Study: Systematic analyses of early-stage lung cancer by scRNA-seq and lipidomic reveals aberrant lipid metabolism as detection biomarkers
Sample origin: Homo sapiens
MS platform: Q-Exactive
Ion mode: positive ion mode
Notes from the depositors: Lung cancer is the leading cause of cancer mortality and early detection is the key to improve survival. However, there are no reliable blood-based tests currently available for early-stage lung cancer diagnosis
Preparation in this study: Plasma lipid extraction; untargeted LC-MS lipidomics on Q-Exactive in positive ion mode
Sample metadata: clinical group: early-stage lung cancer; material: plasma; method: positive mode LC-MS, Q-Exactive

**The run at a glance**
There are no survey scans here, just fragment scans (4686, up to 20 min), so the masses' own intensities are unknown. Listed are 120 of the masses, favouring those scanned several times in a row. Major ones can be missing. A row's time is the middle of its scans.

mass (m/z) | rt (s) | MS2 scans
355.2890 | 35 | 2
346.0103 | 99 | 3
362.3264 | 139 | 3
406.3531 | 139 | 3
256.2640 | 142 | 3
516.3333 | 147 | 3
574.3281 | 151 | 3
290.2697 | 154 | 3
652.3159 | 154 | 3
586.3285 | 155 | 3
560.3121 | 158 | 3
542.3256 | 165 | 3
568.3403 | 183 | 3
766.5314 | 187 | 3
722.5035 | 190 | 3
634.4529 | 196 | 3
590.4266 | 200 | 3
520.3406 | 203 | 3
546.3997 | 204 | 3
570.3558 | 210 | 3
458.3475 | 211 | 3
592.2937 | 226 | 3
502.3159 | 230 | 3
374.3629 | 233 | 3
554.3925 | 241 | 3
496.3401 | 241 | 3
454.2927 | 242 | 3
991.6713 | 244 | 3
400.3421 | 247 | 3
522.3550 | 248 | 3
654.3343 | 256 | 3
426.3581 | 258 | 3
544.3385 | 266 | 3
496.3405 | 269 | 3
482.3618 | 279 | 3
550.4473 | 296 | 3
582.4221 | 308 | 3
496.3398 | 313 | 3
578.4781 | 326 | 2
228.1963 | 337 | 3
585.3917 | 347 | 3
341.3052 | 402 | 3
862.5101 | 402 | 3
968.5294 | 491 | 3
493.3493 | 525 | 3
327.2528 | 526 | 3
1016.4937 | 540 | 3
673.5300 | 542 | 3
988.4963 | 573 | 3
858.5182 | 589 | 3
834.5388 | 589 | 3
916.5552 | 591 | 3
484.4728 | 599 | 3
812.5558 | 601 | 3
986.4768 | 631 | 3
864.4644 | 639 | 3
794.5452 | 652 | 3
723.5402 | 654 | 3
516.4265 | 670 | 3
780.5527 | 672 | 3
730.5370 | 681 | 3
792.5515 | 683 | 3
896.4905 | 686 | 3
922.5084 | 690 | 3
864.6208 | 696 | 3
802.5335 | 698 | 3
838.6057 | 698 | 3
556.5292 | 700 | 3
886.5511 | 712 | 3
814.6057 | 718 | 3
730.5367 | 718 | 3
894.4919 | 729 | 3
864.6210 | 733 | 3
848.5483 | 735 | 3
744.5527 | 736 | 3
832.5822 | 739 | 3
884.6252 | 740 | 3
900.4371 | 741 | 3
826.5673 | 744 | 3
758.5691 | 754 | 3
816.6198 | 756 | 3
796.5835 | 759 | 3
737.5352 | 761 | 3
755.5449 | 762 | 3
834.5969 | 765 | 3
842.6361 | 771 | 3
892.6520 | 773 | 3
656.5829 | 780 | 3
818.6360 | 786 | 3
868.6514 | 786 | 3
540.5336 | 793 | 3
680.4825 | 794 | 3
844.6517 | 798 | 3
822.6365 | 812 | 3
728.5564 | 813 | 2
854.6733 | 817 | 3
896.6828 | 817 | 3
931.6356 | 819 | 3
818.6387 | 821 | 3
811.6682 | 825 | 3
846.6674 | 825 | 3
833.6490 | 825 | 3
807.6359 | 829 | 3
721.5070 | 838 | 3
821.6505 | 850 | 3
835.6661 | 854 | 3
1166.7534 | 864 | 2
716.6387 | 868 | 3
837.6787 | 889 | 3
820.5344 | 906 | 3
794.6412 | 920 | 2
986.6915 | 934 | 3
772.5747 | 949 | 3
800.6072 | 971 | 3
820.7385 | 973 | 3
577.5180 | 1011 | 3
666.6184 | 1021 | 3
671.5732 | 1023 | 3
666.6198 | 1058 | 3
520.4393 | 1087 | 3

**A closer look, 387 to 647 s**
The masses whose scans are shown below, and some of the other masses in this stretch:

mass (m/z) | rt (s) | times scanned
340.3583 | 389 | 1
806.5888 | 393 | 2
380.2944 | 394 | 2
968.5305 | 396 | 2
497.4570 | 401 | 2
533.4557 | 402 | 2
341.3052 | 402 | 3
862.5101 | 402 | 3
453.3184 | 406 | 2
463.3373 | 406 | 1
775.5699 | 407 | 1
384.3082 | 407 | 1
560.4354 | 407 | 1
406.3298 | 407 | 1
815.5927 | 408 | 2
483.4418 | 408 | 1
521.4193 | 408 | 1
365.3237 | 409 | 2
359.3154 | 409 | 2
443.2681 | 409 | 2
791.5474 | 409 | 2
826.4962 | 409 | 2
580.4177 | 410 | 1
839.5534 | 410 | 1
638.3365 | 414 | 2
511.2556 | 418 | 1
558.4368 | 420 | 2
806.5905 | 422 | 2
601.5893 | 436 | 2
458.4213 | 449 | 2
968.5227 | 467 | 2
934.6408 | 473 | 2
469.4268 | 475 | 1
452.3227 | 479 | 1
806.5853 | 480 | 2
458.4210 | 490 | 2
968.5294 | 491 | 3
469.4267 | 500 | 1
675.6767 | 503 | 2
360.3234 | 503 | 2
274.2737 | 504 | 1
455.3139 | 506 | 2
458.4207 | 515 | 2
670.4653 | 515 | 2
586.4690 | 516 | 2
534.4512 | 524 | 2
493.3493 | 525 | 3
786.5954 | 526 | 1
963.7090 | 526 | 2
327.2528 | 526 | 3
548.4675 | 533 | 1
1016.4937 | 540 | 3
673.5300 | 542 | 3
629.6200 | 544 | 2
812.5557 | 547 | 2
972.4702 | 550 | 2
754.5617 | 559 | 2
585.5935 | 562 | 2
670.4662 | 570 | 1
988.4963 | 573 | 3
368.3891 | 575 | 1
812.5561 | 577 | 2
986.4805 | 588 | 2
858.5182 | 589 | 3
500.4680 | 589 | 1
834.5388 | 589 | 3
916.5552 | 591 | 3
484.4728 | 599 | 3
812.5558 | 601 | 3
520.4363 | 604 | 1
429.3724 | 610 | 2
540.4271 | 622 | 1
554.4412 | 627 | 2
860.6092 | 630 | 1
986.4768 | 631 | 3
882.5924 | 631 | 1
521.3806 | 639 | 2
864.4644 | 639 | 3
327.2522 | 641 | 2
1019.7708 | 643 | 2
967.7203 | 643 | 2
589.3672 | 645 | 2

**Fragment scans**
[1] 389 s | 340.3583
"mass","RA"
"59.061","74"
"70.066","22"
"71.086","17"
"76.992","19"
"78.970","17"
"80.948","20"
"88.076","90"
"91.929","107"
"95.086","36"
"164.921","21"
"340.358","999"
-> Composition C22H46NO+; not identified further. This scan alone may not settle the call.

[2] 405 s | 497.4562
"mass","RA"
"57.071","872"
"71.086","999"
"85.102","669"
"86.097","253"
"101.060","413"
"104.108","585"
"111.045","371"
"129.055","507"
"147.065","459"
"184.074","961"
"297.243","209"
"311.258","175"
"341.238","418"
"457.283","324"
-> By mass alone: 104.108 C5H14NO+, 86.097 C5H12N+, 85.102 C6H13+, 71.086 C5H11+, 57.071 C4H9+. Often a marker: 104.108 (choline); isomers are possible. No confident formula. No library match.

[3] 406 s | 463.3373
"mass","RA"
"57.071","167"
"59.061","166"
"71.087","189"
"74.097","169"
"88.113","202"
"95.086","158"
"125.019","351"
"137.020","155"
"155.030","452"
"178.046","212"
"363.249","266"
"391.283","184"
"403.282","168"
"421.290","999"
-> Mass differences fit C3H6 to 421.290. By mass alone: 95.086 C7H11+, 88.113 C5H14N+, 74.097 C4H12N+, 71.087 C5H11+, 59.061 C2H7N2+, 57.071 C4H9+. No confident formula. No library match.

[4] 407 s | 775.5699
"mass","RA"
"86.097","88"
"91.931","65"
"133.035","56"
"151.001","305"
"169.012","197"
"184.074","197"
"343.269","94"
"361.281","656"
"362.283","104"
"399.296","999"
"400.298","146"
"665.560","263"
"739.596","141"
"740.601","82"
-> Mass differences fit HCl to 739.596. By mass alone: 86.097 C5H12N+. No confident formula. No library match.

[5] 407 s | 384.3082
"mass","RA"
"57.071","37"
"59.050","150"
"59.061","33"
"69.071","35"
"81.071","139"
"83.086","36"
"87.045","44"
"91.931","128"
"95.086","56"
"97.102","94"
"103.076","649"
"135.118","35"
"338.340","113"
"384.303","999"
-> By mass alone: 135.118 C10H15+, 97.102 C7H13+, 95.086 C7H11+, 87.045 C4H7O2+, 83.086 C6H11+, 81.071 C6H9+, 69.071 C5H9+, 59.061 C2H7N2+, 59.050 C3H7O+, 57.071 C4H9+. Formula candidates: C22H42NO4+ 0.20. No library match.

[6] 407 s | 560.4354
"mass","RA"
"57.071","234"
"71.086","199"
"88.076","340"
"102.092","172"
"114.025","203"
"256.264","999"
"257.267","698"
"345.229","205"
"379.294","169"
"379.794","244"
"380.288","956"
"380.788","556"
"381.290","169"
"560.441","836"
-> By mass alone: 88.076 C4H10NO+, 71.086 C5H11+, 57.071 C4H9+. No confident formula. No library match.

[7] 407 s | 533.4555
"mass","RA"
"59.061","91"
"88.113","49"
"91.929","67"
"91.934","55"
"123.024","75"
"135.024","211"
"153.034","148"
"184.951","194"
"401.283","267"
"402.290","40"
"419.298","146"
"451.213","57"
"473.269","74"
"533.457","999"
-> Composition C32H62NaO4+; not identified further. Another ion of the same compound would help confirm this.

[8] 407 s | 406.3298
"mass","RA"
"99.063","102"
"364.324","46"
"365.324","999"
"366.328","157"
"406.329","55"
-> Ion formula probably C23H45NNaO3+. Another ion of the same compound would help confirm this.

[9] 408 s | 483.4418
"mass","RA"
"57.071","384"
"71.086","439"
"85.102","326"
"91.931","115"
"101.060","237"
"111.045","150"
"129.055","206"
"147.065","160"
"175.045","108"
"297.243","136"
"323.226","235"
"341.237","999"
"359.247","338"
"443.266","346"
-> Likely formula C30H58O4 ([M+H]+, ion C30H59O4+). Some main peaks are unassigned, so the spectrum may be mixed.

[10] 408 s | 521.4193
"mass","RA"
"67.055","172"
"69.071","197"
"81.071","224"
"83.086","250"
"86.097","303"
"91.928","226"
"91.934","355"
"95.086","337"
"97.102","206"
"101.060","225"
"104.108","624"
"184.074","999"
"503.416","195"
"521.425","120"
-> By mass alone: 104.108 C5H14NO+, 97.102 C7H13+, 95.086 C7H11+, 86.097 C5H12N+, 83.086 C6H11+, 81.071 C6H9+, 69.071 C5H9+, 67.055 C5H7+. Often a marker: 104.108 (choline); isomers are possible. No confident formula. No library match.

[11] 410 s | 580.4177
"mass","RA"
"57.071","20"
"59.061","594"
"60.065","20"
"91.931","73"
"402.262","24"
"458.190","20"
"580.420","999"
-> Composition C31H59NNaO7+; not identified further. Another ion of the same compound would help confirm this.

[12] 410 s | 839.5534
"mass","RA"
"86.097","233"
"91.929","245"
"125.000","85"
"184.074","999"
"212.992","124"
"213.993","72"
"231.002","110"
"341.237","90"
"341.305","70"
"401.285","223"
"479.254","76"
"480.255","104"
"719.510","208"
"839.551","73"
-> By mass alone: 86.097 C5H12N+. No confident formula. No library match.

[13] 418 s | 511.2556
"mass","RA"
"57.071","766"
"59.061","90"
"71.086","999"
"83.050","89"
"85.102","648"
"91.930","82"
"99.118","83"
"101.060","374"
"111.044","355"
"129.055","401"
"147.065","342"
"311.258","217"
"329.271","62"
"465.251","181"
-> Mass differences fit CH2O2 to 465.251. By mass alone: 99.118 C7H15+, 85.102 C6H13+, 71.086 C5H11+, 59.061 C2H7N2+, 57.071 C4H9+. Formula candidates: C26H39O10+ 0.50. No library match.

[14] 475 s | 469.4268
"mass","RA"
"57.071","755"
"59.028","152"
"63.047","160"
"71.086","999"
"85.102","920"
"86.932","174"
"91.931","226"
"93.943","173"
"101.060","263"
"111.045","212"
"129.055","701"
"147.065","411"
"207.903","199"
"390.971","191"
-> Formula candidates: C29H57O4+ 0.75. Top candidate: [M+H]+ of C29H56O4. Assuming C29H57O4+: fragments: 147.065 C6H11O4+, 129.055 C6H9O3+, 111.045 C6H7O2+, 101.060 C5H9O2+, 85.102 C6H13+, 71.086 C5H11+, 57.071 C4H9+. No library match.

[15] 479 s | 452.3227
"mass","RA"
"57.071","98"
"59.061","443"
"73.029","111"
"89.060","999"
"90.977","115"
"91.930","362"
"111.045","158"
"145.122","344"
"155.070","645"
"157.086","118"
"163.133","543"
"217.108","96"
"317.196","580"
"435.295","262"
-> Likely Bis[2-(2-butoxyethoxy)ethyl] hexandioate, CCCCOCCOCCOC(=O)CCCCC(=O)OCCOCCOCCCC or a close isomer (C22H42O8, [M+NH4]+). Estimated probability 0.89.
Peaks: 435.295: C22H43O8+ loss of NH3; 217.108: C10H17O5+; 163.133: C8H19O3+; 157.086: C8H13O3+; 155.070: C8H11O3+; 145.122: C8H17O2+; 111.045: C6H7O2+; 89.060: C4H9O2+; 73.029: C3H5O2+; 57.071: C4H9+
Ranked candidates for C22H42O8 [M+NH4]+: Bis[2-(2-butoxyethoxy)ethyl] hexandioate, CCCCOCCOCCOC(=O)CCCCC(=O)OCCOCCOCCCC (0.35); bis[2-[2-(2-methylpropoxy)ethoxy]ethyl] hexanedioate, CC(C)COCCOCCOC(=O)CCCCC(=O)OCCOCCOCC(C)C (0.04); bis[2-(2-butoxyethoxy)ethyl] 2-propylpropanedioate, CCCCOCCOCCOC(=O)C(CCC)C(=O)OCCOCCOCCCC (0.04); something else (0.57)

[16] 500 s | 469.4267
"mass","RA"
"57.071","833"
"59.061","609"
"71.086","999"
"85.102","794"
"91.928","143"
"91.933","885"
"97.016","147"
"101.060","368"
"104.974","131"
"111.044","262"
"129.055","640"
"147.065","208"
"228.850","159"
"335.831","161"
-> By mass alone: 85.102 C6H13+, 71.086 C5H11+, 59.061 C2H7N2+, 57.071 C4H9+. No confident formula. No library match.

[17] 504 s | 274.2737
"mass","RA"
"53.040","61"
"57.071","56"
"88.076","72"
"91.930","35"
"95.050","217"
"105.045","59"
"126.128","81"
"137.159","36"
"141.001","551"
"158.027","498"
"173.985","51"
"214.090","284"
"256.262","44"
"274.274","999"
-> Composition C16H36NO2+; not identified further. Some main peaks are unassigned, so the spectrum may be mixed.

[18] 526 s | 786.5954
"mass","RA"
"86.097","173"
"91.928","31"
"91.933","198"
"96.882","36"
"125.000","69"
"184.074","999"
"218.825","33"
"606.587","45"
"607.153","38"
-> Composition C44H85NO8P+; not identified further. Estimated probability 0.92. Class: Glycerophospholipids. This scan alone may not settle the call.
Peaks: 606.587: C39H76NO3+; 184.074: C5H15NO4P+; 125.000: C2H6O4P+; 86.097: C5H12N+

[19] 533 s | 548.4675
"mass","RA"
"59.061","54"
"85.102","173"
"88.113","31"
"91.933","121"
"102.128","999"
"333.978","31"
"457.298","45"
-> By mass alone: 102.128 C6H16N+, 85.102 C6H13+, 59.061 C2H7N2+. Formula candidates: C34H62NO4+ 0.49. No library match.

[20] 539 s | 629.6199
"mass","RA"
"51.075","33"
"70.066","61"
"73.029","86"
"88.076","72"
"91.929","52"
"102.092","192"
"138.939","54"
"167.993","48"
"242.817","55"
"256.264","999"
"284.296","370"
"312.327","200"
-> By mass alone: 88.076 C4H10NO+, 73.029 C3H5O2+, 70.066 C4H8N+. Formula candidates: C38H81N2O4+ 0.29. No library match.

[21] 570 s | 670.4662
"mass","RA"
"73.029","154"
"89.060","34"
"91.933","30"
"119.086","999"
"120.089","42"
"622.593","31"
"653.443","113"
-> Mass differences fit NH3 to 653.443. Formula candidates: C40H64NO7+ 0.63; C35H64N3O9+ 0.16. Assuming C40H64NO7+: assigned ions: 653.443 C40H61O7+, 119.086 C9H11+, 73.029 C3H5O2+. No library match.

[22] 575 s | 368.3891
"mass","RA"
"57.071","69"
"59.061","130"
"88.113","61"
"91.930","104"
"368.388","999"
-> Ion formula probably C24H50NO+.

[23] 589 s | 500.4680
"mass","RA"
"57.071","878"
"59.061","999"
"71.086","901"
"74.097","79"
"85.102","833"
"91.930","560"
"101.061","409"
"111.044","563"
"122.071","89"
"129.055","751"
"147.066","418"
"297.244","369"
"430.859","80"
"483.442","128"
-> Likely formula C30H58O4 ([M+NH4]+, ion C30H62NO4+). Estimated probability 0.91. Class: Fatty Acyls.
Peaks: 483.442: C30H59O4+ loss of NH3; 147.066: C6H11O4+; 129.055: C6H9O3+; 111.044: C6H7O2+; 101.061: C5H9O2+; 85.102: C6H13+; 71.086: C5H11+; 57.071: C4H9+
Ranked candidates for C30H58O4 [M+NH4]+: bis(10-methylundecyl) hexanedioate, CC(C)CCCCCCCCCOC(=O)CCCCC(=O)OCCCCCCCCCC(C)C (0.13); didodecyl hexanedioate, CCCCCCCCCCCCOC(=O)CCCCC(=O)OCCCCCCCCCCCC (0.10); bis(2-butyloctyl) hexanedioate, CCCCCCC(CCCC)COC(=O)CCCCC(=O)OCC(CCCC)CCCCCC (0.04); bis(2-ethyldecyl) hexanedioate, CCCCCCCCC(CC)COC(=O)CCCCC(=O)OCC(CC)CCCCCCCC (0.03); something else (0.70)

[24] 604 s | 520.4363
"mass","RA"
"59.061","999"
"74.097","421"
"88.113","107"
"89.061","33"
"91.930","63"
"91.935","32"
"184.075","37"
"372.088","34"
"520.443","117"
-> By mass alone: 88.113 C5H14N+, 74.097 C4H12N+, 59.061 C2H7N2+. No confident formula. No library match.

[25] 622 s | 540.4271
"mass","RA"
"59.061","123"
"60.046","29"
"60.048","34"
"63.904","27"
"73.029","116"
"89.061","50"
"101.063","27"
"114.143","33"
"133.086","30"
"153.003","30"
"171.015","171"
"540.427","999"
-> By mass alone: 89.061 C4H9O2+, 73.029 C3H5O2+, 60.046 C2H6NO+, 59.061 C2H7N2+. Often a marker: 89.061 (polyethylene glycol unit); isomers are possible. No confident formula. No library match.

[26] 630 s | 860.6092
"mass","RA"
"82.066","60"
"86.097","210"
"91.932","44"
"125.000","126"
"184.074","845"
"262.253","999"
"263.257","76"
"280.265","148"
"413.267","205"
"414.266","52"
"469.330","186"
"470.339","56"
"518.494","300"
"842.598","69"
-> By mass alone: 86.097 C5H12N+, 82.066 C5H8N+. No confident formula. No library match.

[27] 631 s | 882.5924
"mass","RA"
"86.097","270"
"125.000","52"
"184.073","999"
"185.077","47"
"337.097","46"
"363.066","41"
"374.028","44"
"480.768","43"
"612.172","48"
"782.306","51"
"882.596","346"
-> Likely formula C52H84NO8P ([M+H]+, ion C52H85NO8P+). This scan alone may not settle the call. Estimated probability 0.74.
Peaks: 882.596: precursor; 184.073: C5H15NO4P+; 125.000: C2H6O4P+; 86.097: C5H12N+

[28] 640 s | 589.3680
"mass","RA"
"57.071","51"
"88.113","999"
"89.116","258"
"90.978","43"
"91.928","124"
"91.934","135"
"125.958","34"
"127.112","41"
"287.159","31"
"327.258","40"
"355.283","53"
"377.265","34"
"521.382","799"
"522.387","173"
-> By mass alone: 88.113 C5H14N+, 57.071 C4H9+. No confident formula. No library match.

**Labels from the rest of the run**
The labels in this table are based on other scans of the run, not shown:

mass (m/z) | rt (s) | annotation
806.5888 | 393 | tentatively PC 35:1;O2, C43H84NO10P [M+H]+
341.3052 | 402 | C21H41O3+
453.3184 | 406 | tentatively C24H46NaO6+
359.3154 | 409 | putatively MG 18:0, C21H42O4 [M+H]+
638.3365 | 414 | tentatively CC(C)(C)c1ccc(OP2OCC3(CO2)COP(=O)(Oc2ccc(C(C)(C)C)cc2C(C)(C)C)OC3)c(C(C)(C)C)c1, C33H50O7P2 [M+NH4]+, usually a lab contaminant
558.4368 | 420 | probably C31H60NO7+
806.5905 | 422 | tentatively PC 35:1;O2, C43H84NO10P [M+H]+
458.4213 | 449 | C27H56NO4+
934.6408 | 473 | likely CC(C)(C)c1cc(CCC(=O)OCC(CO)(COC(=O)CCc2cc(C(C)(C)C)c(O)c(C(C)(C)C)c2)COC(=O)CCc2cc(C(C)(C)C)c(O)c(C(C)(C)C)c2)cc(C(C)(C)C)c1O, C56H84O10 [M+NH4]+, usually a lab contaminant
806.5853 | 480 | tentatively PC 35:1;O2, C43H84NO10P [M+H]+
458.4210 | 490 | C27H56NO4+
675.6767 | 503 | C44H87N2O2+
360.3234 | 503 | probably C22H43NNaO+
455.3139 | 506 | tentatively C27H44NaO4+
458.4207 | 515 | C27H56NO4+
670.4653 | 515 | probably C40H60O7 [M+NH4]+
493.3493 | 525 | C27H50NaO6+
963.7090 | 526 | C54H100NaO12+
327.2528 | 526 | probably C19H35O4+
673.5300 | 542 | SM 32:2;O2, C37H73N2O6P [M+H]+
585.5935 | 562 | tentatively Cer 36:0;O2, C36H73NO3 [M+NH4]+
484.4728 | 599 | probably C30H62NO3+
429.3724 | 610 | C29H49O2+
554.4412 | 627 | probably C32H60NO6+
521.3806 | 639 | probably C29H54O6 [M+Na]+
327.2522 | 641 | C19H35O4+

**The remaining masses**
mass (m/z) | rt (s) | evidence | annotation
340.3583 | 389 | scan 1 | probably C22H46NO+
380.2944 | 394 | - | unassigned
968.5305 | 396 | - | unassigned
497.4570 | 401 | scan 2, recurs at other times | unassigned (perhaps background, or a peak's tail)
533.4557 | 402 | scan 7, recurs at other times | probably C32H62NaO4+ (perhaps background, or a peak's tail)
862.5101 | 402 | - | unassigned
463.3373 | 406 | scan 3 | unassigned
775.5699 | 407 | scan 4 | unassigned
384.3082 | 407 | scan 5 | unassigned
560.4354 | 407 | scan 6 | unassigned
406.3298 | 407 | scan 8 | tentatively C23H45NNaO3+
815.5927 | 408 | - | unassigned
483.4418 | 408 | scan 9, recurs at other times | probably C30H58O4 [M+H]+ (the spectrum may be mixed) (perhaps background, or a peak's tail)
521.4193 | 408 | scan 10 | unassigned
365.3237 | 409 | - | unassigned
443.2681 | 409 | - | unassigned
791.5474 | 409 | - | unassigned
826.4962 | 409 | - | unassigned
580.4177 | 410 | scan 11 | probably C31H59NNaO7+
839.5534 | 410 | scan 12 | unassigned
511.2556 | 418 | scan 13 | unassigned
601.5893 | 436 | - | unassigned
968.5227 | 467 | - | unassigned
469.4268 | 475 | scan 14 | unassigned
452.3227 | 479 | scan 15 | likely Bis[2-(2-butoxyethoxy)ethyl] hexandioate or an isomer, C22H42O8 [M+NH4]+, usually a lab contaminant
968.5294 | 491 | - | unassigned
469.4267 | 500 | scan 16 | unassigned
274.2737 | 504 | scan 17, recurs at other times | probably C16H36NO2+ (the spectrum may be mixed) (perhaps background, or a peak's tail)
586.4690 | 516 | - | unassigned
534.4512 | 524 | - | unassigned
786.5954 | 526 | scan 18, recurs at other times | probably C44H85NO8P+ (perhaps background, or a peak's tail)
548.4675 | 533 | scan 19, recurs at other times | unassigned (perhaps background, or a peak's tail)
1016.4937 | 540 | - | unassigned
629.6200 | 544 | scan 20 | unassigned
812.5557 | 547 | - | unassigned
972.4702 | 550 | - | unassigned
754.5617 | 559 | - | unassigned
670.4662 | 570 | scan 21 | unassigned
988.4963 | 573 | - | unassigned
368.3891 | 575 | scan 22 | tentatively C24H50NO+
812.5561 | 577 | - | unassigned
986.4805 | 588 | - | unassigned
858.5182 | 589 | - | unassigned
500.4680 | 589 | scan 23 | probably C30H58O4 [M+NH4]+
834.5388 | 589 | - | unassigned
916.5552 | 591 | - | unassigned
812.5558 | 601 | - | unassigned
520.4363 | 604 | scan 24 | unassigned
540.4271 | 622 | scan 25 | unassigned
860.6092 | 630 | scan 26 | unassigned
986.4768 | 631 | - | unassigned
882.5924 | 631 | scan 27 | probably C52H84NO8P [M+H]+
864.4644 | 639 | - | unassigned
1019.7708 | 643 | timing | probably [2M+Na]+ of the molecule that gives 521.3806 (C29H54O6)
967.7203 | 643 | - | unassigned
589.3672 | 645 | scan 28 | unassigned

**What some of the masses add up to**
- At 639 s, 2 masses probably come from one molecule, C29H54O6: 521.3806 [M+Na]+ and 1019.7708 [2M+Na]+.